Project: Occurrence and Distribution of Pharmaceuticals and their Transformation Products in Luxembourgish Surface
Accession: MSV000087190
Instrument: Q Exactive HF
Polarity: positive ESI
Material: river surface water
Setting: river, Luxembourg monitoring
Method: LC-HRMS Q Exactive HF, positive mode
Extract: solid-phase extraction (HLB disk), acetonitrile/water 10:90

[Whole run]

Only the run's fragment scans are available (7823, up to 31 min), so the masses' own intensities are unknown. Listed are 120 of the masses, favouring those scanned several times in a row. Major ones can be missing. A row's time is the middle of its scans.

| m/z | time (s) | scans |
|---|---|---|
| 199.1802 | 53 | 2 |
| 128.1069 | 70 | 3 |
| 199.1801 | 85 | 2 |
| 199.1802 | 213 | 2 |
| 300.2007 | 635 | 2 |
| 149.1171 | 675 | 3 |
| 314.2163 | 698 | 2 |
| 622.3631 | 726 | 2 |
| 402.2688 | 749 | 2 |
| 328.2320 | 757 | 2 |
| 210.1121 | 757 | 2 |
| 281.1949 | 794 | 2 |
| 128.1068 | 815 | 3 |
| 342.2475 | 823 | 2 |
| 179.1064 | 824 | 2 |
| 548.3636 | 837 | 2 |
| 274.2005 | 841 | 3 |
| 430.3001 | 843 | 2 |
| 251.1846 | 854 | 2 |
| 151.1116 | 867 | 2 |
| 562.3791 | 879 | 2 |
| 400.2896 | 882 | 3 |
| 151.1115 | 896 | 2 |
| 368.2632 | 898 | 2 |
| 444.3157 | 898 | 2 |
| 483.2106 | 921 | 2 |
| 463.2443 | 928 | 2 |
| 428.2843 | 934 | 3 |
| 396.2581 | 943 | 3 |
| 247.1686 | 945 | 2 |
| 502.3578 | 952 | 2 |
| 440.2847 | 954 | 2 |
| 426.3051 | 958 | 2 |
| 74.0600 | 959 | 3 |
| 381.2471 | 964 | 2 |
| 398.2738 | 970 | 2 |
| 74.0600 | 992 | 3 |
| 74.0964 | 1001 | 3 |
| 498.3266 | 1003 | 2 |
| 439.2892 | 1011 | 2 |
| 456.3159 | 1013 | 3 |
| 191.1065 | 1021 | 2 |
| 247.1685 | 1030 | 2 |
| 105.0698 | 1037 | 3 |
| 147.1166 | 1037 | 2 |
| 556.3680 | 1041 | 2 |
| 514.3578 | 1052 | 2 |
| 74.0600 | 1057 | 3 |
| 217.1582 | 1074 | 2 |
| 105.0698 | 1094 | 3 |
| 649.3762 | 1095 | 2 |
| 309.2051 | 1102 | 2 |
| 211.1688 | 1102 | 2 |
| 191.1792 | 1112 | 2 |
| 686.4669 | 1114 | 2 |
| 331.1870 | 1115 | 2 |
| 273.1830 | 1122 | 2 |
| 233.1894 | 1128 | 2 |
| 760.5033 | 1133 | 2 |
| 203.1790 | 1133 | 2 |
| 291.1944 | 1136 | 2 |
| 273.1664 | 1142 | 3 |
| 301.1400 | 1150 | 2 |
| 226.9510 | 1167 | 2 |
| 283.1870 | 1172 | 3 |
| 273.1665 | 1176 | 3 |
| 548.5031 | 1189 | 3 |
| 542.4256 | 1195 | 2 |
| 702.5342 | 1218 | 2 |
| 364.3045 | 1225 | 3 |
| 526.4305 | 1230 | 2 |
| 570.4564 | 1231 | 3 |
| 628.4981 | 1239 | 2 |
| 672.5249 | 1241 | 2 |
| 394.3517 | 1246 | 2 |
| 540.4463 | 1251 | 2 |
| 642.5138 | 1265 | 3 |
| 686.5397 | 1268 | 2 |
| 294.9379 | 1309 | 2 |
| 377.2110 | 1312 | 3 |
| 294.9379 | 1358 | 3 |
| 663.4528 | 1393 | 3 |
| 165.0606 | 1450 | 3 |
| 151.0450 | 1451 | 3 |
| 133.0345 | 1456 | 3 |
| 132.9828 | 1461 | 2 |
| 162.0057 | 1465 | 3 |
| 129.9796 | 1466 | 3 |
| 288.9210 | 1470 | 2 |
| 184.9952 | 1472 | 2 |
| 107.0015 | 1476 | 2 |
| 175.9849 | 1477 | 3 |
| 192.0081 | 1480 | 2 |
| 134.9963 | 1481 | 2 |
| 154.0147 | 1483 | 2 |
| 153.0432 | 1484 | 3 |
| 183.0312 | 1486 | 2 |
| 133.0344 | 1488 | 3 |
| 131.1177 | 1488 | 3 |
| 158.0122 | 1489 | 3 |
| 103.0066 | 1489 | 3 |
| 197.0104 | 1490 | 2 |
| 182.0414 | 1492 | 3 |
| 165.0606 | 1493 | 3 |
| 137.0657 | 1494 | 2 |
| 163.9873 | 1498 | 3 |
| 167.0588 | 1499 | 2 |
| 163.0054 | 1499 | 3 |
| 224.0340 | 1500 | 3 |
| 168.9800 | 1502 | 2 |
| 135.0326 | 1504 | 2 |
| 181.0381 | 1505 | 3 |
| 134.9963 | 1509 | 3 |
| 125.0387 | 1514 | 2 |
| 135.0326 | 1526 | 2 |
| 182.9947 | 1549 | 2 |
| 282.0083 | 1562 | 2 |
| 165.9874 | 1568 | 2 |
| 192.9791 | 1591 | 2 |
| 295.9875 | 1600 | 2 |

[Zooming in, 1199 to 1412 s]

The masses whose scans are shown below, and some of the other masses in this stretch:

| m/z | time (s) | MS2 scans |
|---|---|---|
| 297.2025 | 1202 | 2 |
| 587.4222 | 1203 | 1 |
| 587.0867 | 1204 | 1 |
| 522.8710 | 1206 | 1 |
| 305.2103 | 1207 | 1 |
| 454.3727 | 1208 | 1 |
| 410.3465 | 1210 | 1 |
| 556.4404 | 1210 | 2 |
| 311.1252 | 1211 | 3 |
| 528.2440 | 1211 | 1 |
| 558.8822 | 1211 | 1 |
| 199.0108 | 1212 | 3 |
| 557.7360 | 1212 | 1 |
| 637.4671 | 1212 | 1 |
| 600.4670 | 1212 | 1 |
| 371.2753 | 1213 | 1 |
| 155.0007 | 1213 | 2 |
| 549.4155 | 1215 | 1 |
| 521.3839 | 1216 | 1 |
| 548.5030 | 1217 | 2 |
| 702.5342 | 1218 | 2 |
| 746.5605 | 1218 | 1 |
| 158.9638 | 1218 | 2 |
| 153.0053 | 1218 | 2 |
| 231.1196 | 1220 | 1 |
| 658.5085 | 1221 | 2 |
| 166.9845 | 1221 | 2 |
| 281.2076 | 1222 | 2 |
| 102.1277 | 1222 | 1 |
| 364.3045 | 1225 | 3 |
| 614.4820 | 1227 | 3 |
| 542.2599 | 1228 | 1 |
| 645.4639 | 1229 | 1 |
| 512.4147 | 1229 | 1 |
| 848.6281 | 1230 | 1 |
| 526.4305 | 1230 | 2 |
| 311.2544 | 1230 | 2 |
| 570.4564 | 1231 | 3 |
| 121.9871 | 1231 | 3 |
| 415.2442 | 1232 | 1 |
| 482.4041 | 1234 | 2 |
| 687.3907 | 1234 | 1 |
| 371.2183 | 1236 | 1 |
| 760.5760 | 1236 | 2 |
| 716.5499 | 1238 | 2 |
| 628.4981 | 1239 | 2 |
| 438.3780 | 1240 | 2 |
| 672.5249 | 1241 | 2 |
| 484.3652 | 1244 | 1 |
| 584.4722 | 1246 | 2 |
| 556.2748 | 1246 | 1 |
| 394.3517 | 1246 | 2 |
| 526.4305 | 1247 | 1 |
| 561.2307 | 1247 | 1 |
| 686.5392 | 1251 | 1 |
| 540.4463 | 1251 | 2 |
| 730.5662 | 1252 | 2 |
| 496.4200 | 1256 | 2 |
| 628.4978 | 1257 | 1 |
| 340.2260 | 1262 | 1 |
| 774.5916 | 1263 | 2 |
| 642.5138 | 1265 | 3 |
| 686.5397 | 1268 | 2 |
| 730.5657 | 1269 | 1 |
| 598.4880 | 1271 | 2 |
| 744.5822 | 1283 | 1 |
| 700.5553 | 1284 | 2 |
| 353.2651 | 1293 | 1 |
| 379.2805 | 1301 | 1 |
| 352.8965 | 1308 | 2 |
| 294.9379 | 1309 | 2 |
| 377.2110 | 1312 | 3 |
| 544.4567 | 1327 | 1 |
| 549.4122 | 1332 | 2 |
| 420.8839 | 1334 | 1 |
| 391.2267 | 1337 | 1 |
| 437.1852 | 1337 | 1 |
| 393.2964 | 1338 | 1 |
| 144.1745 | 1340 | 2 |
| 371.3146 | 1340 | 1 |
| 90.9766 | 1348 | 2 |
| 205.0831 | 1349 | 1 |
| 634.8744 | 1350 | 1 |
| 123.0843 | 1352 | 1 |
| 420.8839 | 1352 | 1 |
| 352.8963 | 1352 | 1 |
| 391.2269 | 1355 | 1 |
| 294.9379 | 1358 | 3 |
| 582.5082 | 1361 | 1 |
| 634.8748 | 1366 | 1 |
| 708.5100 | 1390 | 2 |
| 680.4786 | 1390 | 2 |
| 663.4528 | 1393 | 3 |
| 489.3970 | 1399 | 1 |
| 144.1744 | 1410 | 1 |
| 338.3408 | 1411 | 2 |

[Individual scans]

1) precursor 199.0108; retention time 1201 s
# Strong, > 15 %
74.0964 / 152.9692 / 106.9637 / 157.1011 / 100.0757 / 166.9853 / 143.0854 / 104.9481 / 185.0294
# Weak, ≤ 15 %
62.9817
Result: Likely nickel adduct ion: NiC4H13O5+. Confidence 0.73.

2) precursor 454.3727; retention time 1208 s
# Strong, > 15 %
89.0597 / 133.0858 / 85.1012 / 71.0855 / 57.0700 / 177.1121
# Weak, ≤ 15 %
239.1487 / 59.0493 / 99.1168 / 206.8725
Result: [M+NH4]+ of C23H48O7; a weak lead is CCCCCCCCCCCOCCOCCOCCOCCOCCOCCO or something close to it. Confidence 0.65. Likely class: Organooxygen compounds.
Fragment ions: 57.0700 = C4H9+; 59.0493 = C3H7O+; 71.0855 = C5H11+; 85.1012 = C6H13+; 89.0597 = C4H9O2+; 99.1168 = C7H15+; 133.0858 = C6H13O3+; 177.1121 = C8H17O4+; 239.1487 = C10H23O6+

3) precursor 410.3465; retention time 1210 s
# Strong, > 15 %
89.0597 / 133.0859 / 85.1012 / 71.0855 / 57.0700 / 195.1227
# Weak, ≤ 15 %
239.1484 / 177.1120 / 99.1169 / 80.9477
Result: [M+NH4]+ of C21H44O6; a weak lead is 2-[2-[2-[2-(2-undecoxyethoxy)ethoxy]ethoxy]ethoxy]ethanol, CCCCCCCCCCCOCCOCCOCCOCCOCCO or something close to it. Confidence 0.55. Likely class: Organooxygen compounds.
Fragment ions: 57.0700 = C4H9+; 71.0855 = C5H11+; 85.1012 = C6H13+; 99.1169 = C7H15+; 195.1227 = C8H19O5+; 239.1484 = C10H23O6+ (loss of C11H25N)

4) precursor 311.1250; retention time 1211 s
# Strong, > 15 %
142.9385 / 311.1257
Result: Best ion formula, uncertain: C17H20NaO4+. Another ion of the same compound would help confirm this. Much of the strong signal is not assigned to this ion.

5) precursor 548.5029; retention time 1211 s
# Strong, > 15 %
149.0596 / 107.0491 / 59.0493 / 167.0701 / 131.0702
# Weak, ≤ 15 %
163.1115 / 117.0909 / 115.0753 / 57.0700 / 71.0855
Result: Likely Irganox 1076, CCCCCCCCCCCCCCCCCCOC(=O)CCc1cc(C(C)(C)C)c(O)c(C(C)(C)C)c1 or a close isomer (C35H62O3, [M+NH4]+). Confidence 0.71.
Fragment ions: 57.0700 = C4H9+; 59.0493 = C3H7O+; 71.0855 = C5H11+; 107.0491 = C7H7O+; 115.0753 = C6H11O2+; 117.0909 = C6H13O2+; 131.0702 = C6H11O3+; 149.0596 = C9H9O2+; 163.1115 = C11H15O+; 167.0701 = C9H11O3+

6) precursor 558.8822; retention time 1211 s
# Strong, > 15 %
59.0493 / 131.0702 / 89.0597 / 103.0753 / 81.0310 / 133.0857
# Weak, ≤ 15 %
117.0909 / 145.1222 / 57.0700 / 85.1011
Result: Fragments with one fitting formula: 89.0597 C4H9O2+, 85.1011 C6H13+, 59.0493 C3H7O+, 57.0700 C4H9+. No confident formula. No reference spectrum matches.

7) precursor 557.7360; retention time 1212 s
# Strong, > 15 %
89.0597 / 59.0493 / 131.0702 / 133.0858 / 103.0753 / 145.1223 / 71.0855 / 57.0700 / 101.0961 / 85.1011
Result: Fragments with one fitting formula: 89.0597 C4H9O2+, 85.1011 C6H13+, 71.0855 C5H11+, 59.0493 C3H7O+, 57.0700 C4H9+. No confident formula. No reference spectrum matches.

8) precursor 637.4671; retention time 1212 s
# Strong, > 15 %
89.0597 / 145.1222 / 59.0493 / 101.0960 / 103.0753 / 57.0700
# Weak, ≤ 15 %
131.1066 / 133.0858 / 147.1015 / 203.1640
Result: Ranked ion formulas (unconfirmed): C37H65O8+ 0.77. The first would be C37H64O8 as [M+H]+. Assuming C37H65O8+: assigned product ions: 203.1640 C11H23O3+, 147.1015 C7H15O3+, 145.1222 C8H17O2+, 131.1066 C7H15O2+, 103.0753 C5H11O2+, 101.0960 C6H13O+, 59.0493 C3H7O+, 57.0700 C4H9+. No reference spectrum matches.

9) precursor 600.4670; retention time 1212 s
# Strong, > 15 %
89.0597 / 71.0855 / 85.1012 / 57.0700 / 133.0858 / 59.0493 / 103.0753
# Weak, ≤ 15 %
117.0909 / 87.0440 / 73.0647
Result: [M+NH4]+ of C30H62O10; a weak lead is CCCCCCCCCCOCC(C)OCC(C)OCCOCCOCCOCCOCCOCCOCCO or something close to it. Confidence 0.64. Likely class: Organooxygen compounds.
Fragment ions: 57.0700 = C4H9+; 59.0493 = C3H7O+; 71.0855 = C5H11+; 73.0647 = C4H9O+; 85.1012 = C6H13+; 87.0440 = C4H7O2+; 89.0597 = C4H9O2+; 103.0753 = C5H11O2+; 117.0909 = C6H13O2+; 133.0858 = C6H13O3+

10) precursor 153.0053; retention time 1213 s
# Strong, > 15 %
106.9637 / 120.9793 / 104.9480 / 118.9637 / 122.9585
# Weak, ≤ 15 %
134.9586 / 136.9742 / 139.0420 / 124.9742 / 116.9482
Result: Likely inorganic or metal-containing ion. Confidence 0.80.

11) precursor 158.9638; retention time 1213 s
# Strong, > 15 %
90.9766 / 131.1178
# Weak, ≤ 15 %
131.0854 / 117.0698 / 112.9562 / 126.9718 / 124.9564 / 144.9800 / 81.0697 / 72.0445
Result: Likely salt cluster ion. A better scan would help confirm this. Confidence 0.78.

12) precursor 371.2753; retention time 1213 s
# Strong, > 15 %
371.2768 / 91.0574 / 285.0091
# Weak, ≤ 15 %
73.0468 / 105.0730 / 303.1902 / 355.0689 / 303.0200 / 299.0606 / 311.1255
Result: Likely siloxane background ion. Confidence 0.95.

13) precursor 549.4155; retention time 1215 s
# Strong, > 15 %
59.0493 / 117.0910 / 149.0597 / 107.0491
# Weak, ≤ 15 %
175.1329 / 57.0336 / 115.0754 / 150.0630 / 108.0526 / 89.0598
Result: Ranked ion formulas (unconfirmed): C33H57O6+ 0.72. Assuming C33H57O6+: fragments: 175.1329 C9H19O3+, 149.0597 C9H9O2+, 117.0910 C6H13O2+, 115.0754 C6H11O2+, 107.0491 C7H7O+, 59.0493 C3H7O+, 57.0336 C3H5O+. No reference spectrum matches.

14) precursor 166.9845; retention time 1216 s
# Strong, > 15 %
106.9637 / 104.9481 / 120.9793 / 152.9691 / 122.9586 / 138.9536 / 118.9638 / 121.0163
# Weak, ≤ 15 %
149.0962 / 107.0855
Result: Likely inorganic or metal-containing ion. Confidence 0.80.

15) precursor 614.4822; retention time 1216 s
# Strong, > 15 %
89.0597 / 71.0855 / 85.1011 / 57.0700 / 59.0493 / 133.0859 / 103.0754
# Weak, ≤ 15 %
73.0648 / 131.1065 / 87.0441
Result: [M+NH4]+ of C31H64O10; a weak lead is CCCCCCCCCCOCC(C)OCC(C)OCC(C)OCCOCCOCCOCCOCCOCCO or something close to it. Confidence 0.58. Likely class: Organooxygen compounds.
Fragment ions: 57.0700 = C4H9+; 59.0493 = C3H7O+; 71.0855 = C5H11+; 73.0648 = C4H9O+; 85.1011 = C6H13+; 87.0441 = C4H7O2+; 89.0597 = C4H9O2+; 103.0754 = C5H11O2+; 131.1065 = C7H15O2+; 133.0859 = C6H13O3+

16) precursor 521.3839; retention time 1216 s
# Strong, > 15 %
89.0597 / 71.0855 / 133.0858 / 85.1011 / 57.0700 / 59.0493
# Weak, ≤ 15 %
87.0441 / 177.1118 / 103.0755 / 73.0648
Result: Fragments with one fitting formula: 103.0755 C5H11O2+, 89.0597 C4H9O2+, 87.0441 C4H7O2+, 85.1011 C6H13+, 73.0648 C4H9O+, 71.0855 C5H11+, 59.0493 C3H7O+, 57.0700 C4H9+. No confident formula. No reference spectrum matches.

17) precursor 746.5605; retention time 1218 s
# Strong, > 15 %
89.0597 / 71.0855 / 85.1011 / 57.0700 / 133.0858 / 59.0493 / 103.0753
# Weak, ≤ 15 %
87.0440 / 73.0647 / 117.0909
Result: Likely formula C37H76O13 ([M+NH4]+, ion C37H80NO13+). Confidence 0.81.
Structure candidates for C37H76O13 [M+NH4]+, most likely first: CCCCCCCCCCOCC(C)OCC(C)OCC(C)OCCOCCOCCOCCOCCOCCOCCOCCOCCO (in silico): 18%; something else: 82%
Fragment ions: 57.0700 = C4H9+; 59.0493 = C3H7O+; 71.0855 = C5H11+; 73.0647 = C4H9O+; 85.1011 = C6H13+; 87.0440 = C4H7O2+; 89.0597 = C4H9O2+; 103.0753 = C5H11O2+; 117.0909 = C6H13O2+; 133.0858 = C6H13O3+

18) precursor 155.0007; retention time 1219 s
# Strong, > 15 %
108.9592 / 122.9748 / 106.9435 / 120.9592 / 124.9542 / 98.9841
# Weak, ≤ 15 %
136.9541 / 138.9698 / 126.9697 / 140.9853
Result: Losses from the precursor: C2H4 to 126.9697, CH4O to 122.9748, C2H6O to 108.9592. No confident formula. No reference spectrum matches.

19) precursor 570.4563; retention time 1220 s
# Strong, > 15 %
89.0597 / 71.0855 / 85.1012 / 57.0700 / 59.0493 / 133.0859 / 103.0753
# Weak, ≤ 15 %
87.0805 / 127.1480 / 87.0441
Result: [M+NH4]+ of C29H60O9; a weak lead is CCCCCCCCCCCCCOCCOCCOCCOCCOCCOCCOCCOCCO or something close to it. Confidence 0.50.
Fragment ions: 57.0700 = C4H9+; 59.0493 = C3H7O+; 71.0855 = C5H11+; 85.1012 = C6H13+; 87.0441 = C4H7O2+; 87.0805 = C5H11O+; 89.0597 = C4H9O2+; 103.0753 = C5H11O2+; 127.1480 = C9H19+; 133.0859 = C6H13O3+

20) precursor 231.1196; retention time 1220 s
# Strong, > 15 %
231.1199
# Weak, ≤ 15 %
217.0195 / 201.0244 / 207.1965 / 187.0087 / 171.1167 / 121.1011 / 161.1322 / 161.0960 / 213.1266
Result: Fragments with one fitting formula: 171.1167 C13H15+, 121.1011 C9H13+. No confident formula. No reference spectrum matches.

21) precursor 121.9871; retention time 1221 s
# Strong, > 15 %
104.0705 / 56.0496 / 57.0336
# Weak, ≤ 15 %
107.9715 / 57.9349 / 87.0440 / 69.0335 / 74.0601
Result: Likely inorganic or metal-containing ion. A better scan would help confirm this. Confidence 0.76.

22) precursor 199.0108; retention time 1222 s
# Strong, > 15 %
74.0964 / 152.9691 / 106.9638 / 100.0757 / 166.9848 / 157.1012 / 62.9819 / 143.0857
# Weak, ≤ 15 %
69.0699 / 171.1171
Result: Likely nickel adduct ion: NiC4H13O5+. Confidence 0.73.

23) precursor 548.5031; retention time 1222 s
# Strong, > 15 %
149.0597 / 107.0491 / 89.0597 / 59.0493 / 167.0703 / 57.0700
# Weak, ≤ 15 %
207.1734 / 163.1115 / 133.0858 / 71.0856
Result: Likely Irganox 1076, CCCCCCCCCCCCCCCCCCOC(=O)CCc1cc(C(C)(C)C)c(O)c(C(C)(C)C)c1 or a close isomer (C35H62O3, [M+NH4]+). Confidence 0.82. Likely class: Fatty Acyls.
Structure candidates for C35H62O3 [M+NH4]+, most likely first: Irganox 1076, CCCCCCCCCCCCCCCCCCOC(=O)CCc1cc(C(C)(C)C)c(O)c(C(C)(C)C)c1: 17%; octadecyl 3-(2,3-ditert-butyl-4-hydroxyphenyl)propanoate, CCCCCCCCCCCCCCCCCCOC(=O)CCc1ccc(O)c(C(C)(C)C)c1C(C)(C)C: 4%; octadecyl 3-(2,6-ditert-butyl-4-hydroxyphenyl)propanoate, CCCCCCCCCCCCCCCCCCOC(=O)CCc1c(C(C)(C)C)cc(O)cc1C(C)(C)C: 4%; something else: 75%
Fragment ions: 57.0700 = C4H9+; 59.0493 = C3H7O+; 71.0856 = C5H11+; 107.0491 = C7H7O+; 149.0597 = C9H9O2+; 163.1115 = C11H15O+; 167.0703 = C9H11O3+; 207.1734 = C14H23O+

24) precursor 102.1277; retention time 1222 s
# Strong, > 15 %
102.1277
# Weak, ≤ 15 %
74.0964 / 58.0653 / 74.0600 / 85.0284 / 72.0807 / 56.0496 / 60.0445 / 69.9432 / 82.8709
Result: Tentatively Triethylamine, CCN(CC)CC (C6H15N, [M+H]+). Confidence 0.55. Likely class: Organonitrogen compounds.
Structure candidates for C6H15N [M+H]+, most likely first: Triethylamine, CCN(CC)CC: 55%; something else: 45%
Fragment ions: 58.0653 = C3H8N+ (loss of C3H8); 72.0807 = C4H10N+ (loss of C2H6); 74.0964 = C4H12N+ (loss of C2H4); 102.1277 = C6H16N+ precursor

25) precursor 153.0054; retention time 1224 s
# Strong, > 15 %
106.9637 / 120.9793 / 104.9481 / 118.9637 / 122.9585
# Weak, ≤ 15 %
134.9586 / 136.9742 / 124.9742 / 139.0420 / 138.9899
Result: Likely inorganic or metal-containing ion. Confidence 0.80.

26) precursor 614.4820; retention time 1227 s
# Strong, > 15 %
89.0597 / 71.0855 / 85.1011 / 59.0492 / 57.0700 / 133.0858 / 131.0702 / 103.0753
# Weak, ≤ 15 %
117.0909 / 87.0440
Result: [M+NH4]+ of C31H64O10; a weak lead is CCCCCCCCCCOCC(C)OCC(C)OCC(C)OCCOCCOCCOCCOCCOCCO or something close to it. Confidence 0.59. Likely class: Organooxygen compounds.
Fragment ions: 57.0700 = C4H9+; 59.0492 = C3H7O+; 71.0855 = C5H11+; 85.1011 = C6H13+; 87.0440 = C4H7O2+; 89.0597 = C4H9O2+; 103.0753 = C5H11O2+; 117.0909 = C6H13O2+; 131.0702 = C6H11O3+; 133.0858 = C6H13O3+

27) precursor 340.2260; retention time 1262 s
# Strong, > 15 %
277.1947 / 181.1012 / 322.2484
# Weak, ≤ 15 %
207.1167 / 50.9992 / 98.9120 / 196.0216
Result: Ranked ion formulas (unconfirmed): C22H30NO2+ 0.51. The first would be C22H29NO2 as [M+H]+. Assuming C22H30NO2+: fragment formulas: 277.1947 C21H25+, 207.1167 C16H15+, 181.1012 C14H13+. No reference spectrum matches.

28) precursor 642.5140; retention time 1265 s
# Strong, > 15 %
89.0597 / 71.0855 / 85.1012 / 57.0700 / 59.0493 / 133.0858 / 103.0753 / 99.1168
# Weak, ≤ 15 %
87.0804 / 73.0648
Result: Likely formula C33H68O10 ([M+NH4]+, ion C33H72NO10+). Confidence 0.97. Likely class: Organooxygen compounds.
Structure candidates for C33H68O10 [M+NH4]+, most likely first: CCCCCCCCCCCCOCC(C)OCC(C)OCC(C)OCCOCCOCCOCCOCCOCCO: 15%; CCCCCCCCCCCCCOCC(C)OCC(C)OCCOCCOCCOCCOCCOCCOCCO: 6%; something else: 79%
Fragment ions: 57.0700 = C4H9+; 59.0493 = C3H7O+; 71.0855 = C5H11+; 73.0648 = C4H9O+; 85.1012 = C6H13+; 87.0804 = C5H11O+; 89.0597 = C4H9O2+; 99.1168 = C7H15+; 103.0753 = C5H11O2+; 133.0858 = C6H13O3+

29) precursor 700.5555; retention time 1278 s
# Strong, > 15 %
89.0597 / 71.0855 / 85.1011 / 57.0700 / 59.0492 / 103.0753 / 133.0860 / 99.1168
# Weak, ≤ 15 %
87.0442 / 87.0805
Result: Likely formula C36H74O11 ([M+NH4]+, ion C36H78NO11+). Confidence 0.95. Likely class: Organooxygen compounds.
Fragment ions: 57.0700 = C4H9+; 59.0492 = C3H7O+; 71.0855 = C5H11+; 85.1011 = C6H13+; 87.0442 = C4H7O2+; 87.0805 = C5H11O+; 89.0597 = C4H9O2+; 99.1168 = C7H15+; 103.0753 = C5H11O2+; 133.0860 = C6H13O3+

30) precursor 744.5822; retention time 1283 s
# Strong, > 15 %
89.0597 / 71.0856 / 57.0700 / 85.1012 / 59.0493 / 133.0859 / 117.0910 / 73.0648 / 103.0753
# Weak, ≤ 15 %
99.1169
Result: Likely formula C38H78O12 ([M+NH4]+, ion C38H82NO12+). Confidence 0.88. Likely class: Organooxygen compounds.
Structure candidates for C38H78O12 [M+NH4]+, most likely first: CCCCCCCCCCCCOCC(C)OCC(C)OCC(C)OCC(C)OCCOCCOCCOCCOCCOCCOCCO (in silico): 15%; something else: 85%
Fragment ions: 57.0700 = C4H9+; 59.0493 = C3H7O+; 71.0856 = C5H11+; 73.0648 = C4H9O+; 85.1012 = C6H13+; 89.0597 = C4H9O2+; 99.1169 = C7H15+; 103.0753 = C5H11O2+; 117.0910 = C6H13O2+; 133.0859 = C6H13O3+

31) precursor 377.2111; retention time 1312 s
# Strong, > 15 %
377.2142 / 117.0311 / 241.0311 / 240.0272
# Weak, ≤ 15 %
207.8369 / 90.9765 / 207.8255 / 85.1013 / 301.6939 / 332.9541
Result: Fragments with one fitting formula: 85.1013 C6H13+. No confident formula. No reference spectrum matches.

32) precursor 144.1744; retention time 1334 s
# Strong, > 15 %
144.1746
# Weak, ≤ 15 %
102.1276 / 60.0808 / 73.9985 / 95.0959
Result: Tentatively Tripropylamine, CCCN(CCC)CCC (C9H21N, [M+H]+). Confidence 0.60. Likely class: Organonitrogen compounds.
Structure candidates for C9H21N [M+H]+, most likely first: Tripropylamine, CCCN(CCC)CCC: 60%; Triisopropylamine, CC(C)N(C(C)C)C(C)C: 4%; something else: 36%
Fragment ions: 60.0808 = C3H10N+ (loss of C6H12); 102.1276 = C6H16N+ (loss of C3H6); 144.1746 = C9H22N+ precursor

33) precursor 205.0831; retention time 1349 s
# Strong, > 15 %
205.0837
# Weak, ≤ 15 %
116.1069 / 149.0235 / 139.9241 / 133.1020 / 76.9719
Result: Best ion formula, uncertain: C10H14NaO3+.

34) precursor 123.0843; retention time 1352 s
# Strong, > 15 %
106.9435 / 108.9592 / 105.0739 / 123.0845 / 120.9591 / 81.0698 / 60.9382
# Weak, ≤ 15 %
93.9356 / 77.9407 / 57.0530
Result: Likely inorganic or metal-containing ion. Confidence 0.80.

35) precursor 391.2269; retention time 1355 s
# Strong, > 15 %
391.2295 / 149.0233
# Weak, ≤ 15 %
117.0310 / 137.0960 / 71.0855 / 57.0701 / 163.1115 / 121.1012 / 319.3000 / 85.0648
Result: Fragments with one fitting formula: 121.1012 C9H13+, 71.0855 C5H11+, 57.0701 C4H9+. No confident formula. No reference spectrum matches.

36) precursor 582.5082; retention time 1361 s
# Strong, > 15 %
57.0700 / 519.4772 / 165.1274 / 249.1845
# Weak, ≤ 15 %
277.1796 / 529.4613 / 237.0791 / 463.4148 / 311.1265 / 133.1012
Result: Best ion formula, uncertain: C35H68NO5+. Confidence 0.61.
Structure candidates for C35H64O5 [M+NH4]+, most likely first: CCCCCCCCCCCCC(O)C1CCC(C(O)CCCCCCCCCCCCC2=CC(C)OC2=O)O1: 14%; something else: 86%
Fragment ions: 57.0700 = C4H9+; 133.1012 = C10H13+; 165.1274 = C11H17O+; 249.1845 = C16H25O2+; 277.1796 = C17H25O3+; 463.4148 = C30H55O3+ (loss of C5H13NO2); 519.4772 = C34H63O3+ (loss of CH5NO2); 529.4613 = C35H61O3+ (loss of 2 H2O + NH3)

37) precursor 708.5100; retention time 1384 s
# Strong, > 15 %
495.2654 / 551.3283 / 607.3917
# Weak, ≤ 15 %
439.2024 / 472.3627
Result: Ranked ion formulas (unconfirmed): C37H76NO7P2+ 0.34. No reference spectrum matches.

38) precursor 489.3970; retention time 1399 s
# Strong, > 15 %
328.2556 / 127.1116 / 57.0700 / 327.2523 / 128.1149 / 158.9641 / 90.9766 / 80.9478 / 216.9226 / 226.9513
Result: Ion formula C27H54NO6+; adduct and structure open. The selected precursor is its M+1 isotope peak.

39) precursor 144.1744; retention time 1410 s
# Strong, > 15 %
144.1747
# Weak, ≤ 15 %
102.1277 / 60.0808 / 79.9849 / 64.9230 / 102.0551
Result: Tentatively Tripropylamine, CCCN(CCC)CCC (C9H21N, [M+H]+). Confidence 0.59. Likely class: Organonitrogen compounds.
Structure candidates for C9H21N [M+H]+, most likely first: Tripropylamine, CCCN(CCC)CCC: 59%; Triisopropylamine, CC(C)N(C(C)C)C(C)C: 3%; something else: 38%
Fragment ions: 60.0808 = C3H10N+ (loss of C6H12); 102.1277 = C6H16N+ (loss of C3H6); 144.1747 = C9H22N+ precursor

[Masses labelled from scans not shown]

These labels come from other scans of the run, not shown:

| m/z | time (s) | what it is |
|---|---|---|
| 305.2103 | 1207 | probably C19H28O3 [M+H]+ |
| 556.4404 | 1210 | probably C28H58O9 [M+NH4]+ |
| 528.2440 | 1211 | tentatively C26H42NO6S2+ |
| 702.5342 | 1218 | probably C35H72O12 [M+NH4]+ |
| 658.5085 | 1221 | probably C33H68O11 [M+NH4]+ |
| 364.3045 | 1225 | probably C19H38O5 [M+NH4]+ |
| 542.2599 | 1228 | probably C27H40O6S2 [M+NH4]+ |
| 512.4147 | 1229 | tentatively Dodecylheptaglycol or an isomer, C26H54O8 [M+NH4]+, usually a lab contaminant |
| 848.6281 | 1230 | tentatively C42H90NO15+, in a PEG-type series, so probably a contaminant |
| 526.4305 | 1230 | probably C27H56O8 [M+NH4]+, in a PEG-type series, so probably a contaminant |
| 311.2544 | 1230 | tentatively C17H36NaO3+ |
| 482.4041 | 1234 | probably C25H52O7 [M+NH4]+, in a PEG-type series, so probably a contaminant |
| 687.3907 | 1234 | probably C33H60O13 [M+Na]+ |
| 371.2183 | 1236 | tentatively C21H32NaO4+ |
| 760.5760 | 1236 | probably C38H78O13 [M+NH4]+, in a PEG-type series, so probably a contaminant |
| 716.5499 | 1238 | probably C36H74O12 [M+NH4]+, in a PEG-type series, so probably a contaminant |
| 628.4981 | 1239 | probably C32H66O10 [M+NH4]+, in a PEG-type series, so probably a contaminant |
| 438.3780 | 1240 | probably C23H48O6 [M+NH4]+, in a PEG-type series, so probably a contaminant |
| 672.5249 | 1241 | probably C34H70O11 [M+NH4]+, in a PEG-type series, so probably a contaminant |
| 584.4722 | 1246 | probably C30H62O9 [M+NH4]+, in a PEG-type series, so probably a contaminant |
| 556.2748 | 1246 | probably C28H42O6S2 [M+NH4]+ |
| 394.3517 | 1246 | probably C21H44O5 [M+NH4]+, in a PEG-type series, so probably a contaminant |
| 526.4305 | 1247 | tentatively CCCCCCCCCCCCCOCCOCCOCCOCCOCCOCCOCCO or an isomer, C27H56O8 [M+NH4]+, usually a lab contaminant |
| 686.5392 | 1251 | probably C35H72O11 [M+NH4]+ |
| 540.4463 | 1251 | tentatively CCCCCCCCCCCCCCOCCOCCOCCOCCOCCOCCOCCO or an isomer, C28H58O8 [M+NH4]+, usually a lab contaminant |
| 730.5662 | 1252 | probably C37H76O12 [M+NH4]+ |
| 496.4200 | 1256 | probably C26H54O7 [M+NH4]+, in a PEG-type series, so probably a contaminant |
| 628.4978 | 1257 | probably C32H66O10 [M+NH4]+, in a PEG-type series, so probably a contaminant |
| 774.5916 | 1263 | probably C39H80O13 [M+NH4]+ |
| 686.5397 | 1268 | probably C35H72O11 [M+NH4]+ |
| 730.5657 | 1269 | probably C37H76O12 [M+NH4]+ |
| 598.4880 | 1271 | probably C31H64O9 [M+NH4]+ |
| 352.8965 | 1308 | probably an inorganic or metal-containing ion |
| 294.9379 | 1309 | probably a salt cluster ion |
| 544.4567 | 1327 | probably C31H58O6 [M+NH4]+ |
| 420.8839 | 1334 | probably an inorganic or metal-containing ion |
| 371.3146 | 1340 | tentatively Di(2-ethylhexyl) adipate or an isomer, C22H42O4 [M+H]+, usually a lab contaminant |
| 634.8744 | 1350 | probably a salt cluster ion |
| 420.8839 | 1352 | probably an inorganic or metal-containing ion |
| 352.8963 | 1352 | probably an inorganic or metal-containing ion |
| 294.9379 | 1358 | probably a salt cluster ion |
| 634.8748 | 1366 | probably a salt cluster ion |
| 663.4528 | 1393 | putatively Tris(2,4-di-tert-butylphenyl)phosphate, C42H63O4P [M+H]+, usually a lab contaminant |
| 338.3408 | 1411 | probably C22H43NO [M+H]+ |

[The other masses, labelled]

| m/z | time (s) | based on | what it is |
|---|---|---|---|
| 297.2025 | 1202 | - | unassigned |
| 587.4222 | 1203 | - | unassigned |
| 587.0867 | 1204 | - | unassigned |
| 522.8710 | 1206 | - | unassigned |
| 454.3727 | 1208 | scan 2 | tentatively CCCCCCCCCCCOCCOCCOCCOCCOCCOCCO or an isomer, C23H48O7 [M+NH4]+, usually a lab contaminant |
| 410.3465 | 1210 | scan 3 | tentatively 2-[2-[2-[2-(2-undecoxyethoxy)ethoxy]ethoxy]ethoxy]ethanol or an isomer, C21H44O6 [M+NH4]+, usually a lab contaminant |
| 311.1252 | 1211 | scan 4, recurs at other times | tentatively C17H20NaO4+ (the spectrum may be mixed) (perhaps background, or a peak's tail) |
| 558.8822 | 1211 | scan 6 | unassigned |
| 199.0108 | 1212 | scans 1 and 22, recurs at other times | probably a nickel adduct ion (perhaps background, or a peak's tail) |
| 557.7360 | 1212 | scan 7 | unassigned |
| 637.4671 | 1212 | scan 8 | unassigned |
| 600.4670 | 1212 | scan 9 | tentatively CCCCCCCCCCOCC(C)OCC(C)OCCOCCOCCOCCOCCOCCOCCO or an isomer, C30H62O10 [M+NH4]+, usually a lab contaminant |
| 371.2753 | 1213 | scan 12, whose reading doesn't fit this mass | unassigned |
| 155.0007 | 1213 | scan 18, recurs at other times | unassigned (perhaps background, or a peak's tail) |
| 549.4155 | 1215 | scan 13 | unassigned |
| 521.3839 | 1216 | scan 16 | unassigned |
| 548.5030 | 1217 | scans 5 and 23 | likely Irganox 1076 or an isomer, C35H62O3 [M+NH4]+, usually a lab contaminant |
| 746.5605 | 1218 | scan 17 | probably C37H76O13 [M+NH4]+ |
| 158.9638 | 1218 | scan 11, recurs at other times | probably a salt cluster ion (perhaps background, or a peak's tail) |
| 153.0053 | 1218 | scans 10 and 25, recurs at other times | probably an inorganic or metal-containing ion (perhaps background, or a peak's tail) |
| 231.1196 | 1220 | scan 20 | unassigned |
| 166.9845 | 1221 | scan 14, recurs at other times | probably an inorganic or metal-containing ion (perhaps background, or a peak's tail) |
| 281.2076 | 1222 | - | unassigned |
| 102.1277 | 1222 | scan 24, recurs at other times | tentatively Triethylamine, C6H15N [M+H]+, usually a lab contaminant (perhaps background, or a peak's tail) |
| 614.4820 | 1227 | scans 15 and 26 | tentatively CCCCCCCCCCOCC(C)OCC(C)OCC(C)OCCOCCOCCOCCOCCOCCO or an isomer, C31H64O10 [M+NH4]+, usually a lab contaminant |
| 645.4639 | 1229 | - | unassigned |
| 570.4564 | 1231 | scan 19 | tentatively CCCCCCCCCCCCCOCCOCCOCCOCCOCCOCCOCCOCCO or an isomer, C29H60O9 [M+NH4]+, usually a lab contaminant |
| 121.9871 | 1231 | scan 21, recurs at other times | probably an inorganic or metal-containing ion (perhaps background, or a peak's tail) |
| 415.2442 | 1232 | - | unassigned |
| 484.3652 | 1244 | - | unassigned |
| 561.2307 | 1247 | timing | probably [M+Na]+ of the molecule that gives 556.2748 (C28H42O6S2) |
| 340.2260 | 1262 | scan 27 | unassigned |
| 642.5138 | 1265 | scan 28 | probably C33H68O10 [M+NH4]+ |
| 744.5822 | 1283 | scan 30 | probably C38H78O12 [M+NH4]+ |
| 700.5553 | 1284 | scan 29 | probably C36H74O11 [M+NH4]+ |
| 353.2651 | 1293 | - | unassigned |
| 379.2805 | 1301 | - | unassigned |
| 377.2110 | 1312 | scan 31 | unassigned |
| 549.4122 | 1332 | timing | probably [M+Na]+ of the molecule that gives 544.4567 (C31H58O6) |
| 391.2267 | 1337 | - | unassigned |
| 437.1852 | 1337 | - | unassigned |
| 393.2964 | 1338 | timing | probably [M+Na]+ of the molecule that gives 371.3146 (tentatively Di(2-ethylhexyl) adipate or an isomer), usually a lab contaminant |
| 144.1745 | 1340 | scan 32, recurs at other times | tentatively Tripropylamine, C9H21N [M+H]+, usually a lab contaminant (perhaps background, or a peak's tail) |
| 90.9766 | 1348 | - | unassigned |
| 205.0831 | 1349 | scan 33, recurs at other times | tentatively C10H14NaO3+ (perhaps background, or a peak's tail) |
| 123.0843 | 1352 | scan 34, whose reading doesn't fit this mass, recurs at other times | unassigned (perhaps background, or a peak's tail) |
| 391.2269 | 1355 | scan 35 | unassigned |
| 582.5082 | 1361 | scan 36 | tentatively C35H68NO5+ |
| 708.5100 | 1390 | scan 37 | unassigned |
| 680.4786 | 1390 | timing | probably [M+NH4]+ of the molecule that gives 663.4528 (putatively Tris(2,4-di-tert-butylphenyl)phosphate), usually a lab contaminant |
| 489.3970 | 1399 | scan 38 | perhaps an isotope peak of C27H54NO6+ |
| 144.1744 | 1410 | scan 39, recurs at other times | tentatively Tripropylamine, C9H21N [M+H]+, usually a lab contaminant (perhaps background, or a peak's tail) |

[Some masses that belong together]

- At 1246 s, 2 masses probably come from one molecule, C28H42O6S2: 556.2748 [M+NH4]+ and 561.2307 [M+Na]+.
- At 1327 s, 2 masses probably come from one molecule, C31H58O6: 544.4567 [M+NH4]+ and 549.4122 [M+Na]+.
- At 1340 s, 2 masses probably come from one molecule, tentatively Di(2-ethylhexyl) adipate or an isomer (C22H42O4), usually a lab contaminant: 371.3146 [M+H]+ and 393.2964 [M+Na]+.
- At 1393 s, 2 masses probably come from one molecule, putatively Tris(2,4-di-tert-butylphenyl)phosphate (C42H63O4P), usually a lab contaminant: 663.4528 [M+H]+ and 680.4786 [M+NH4]+.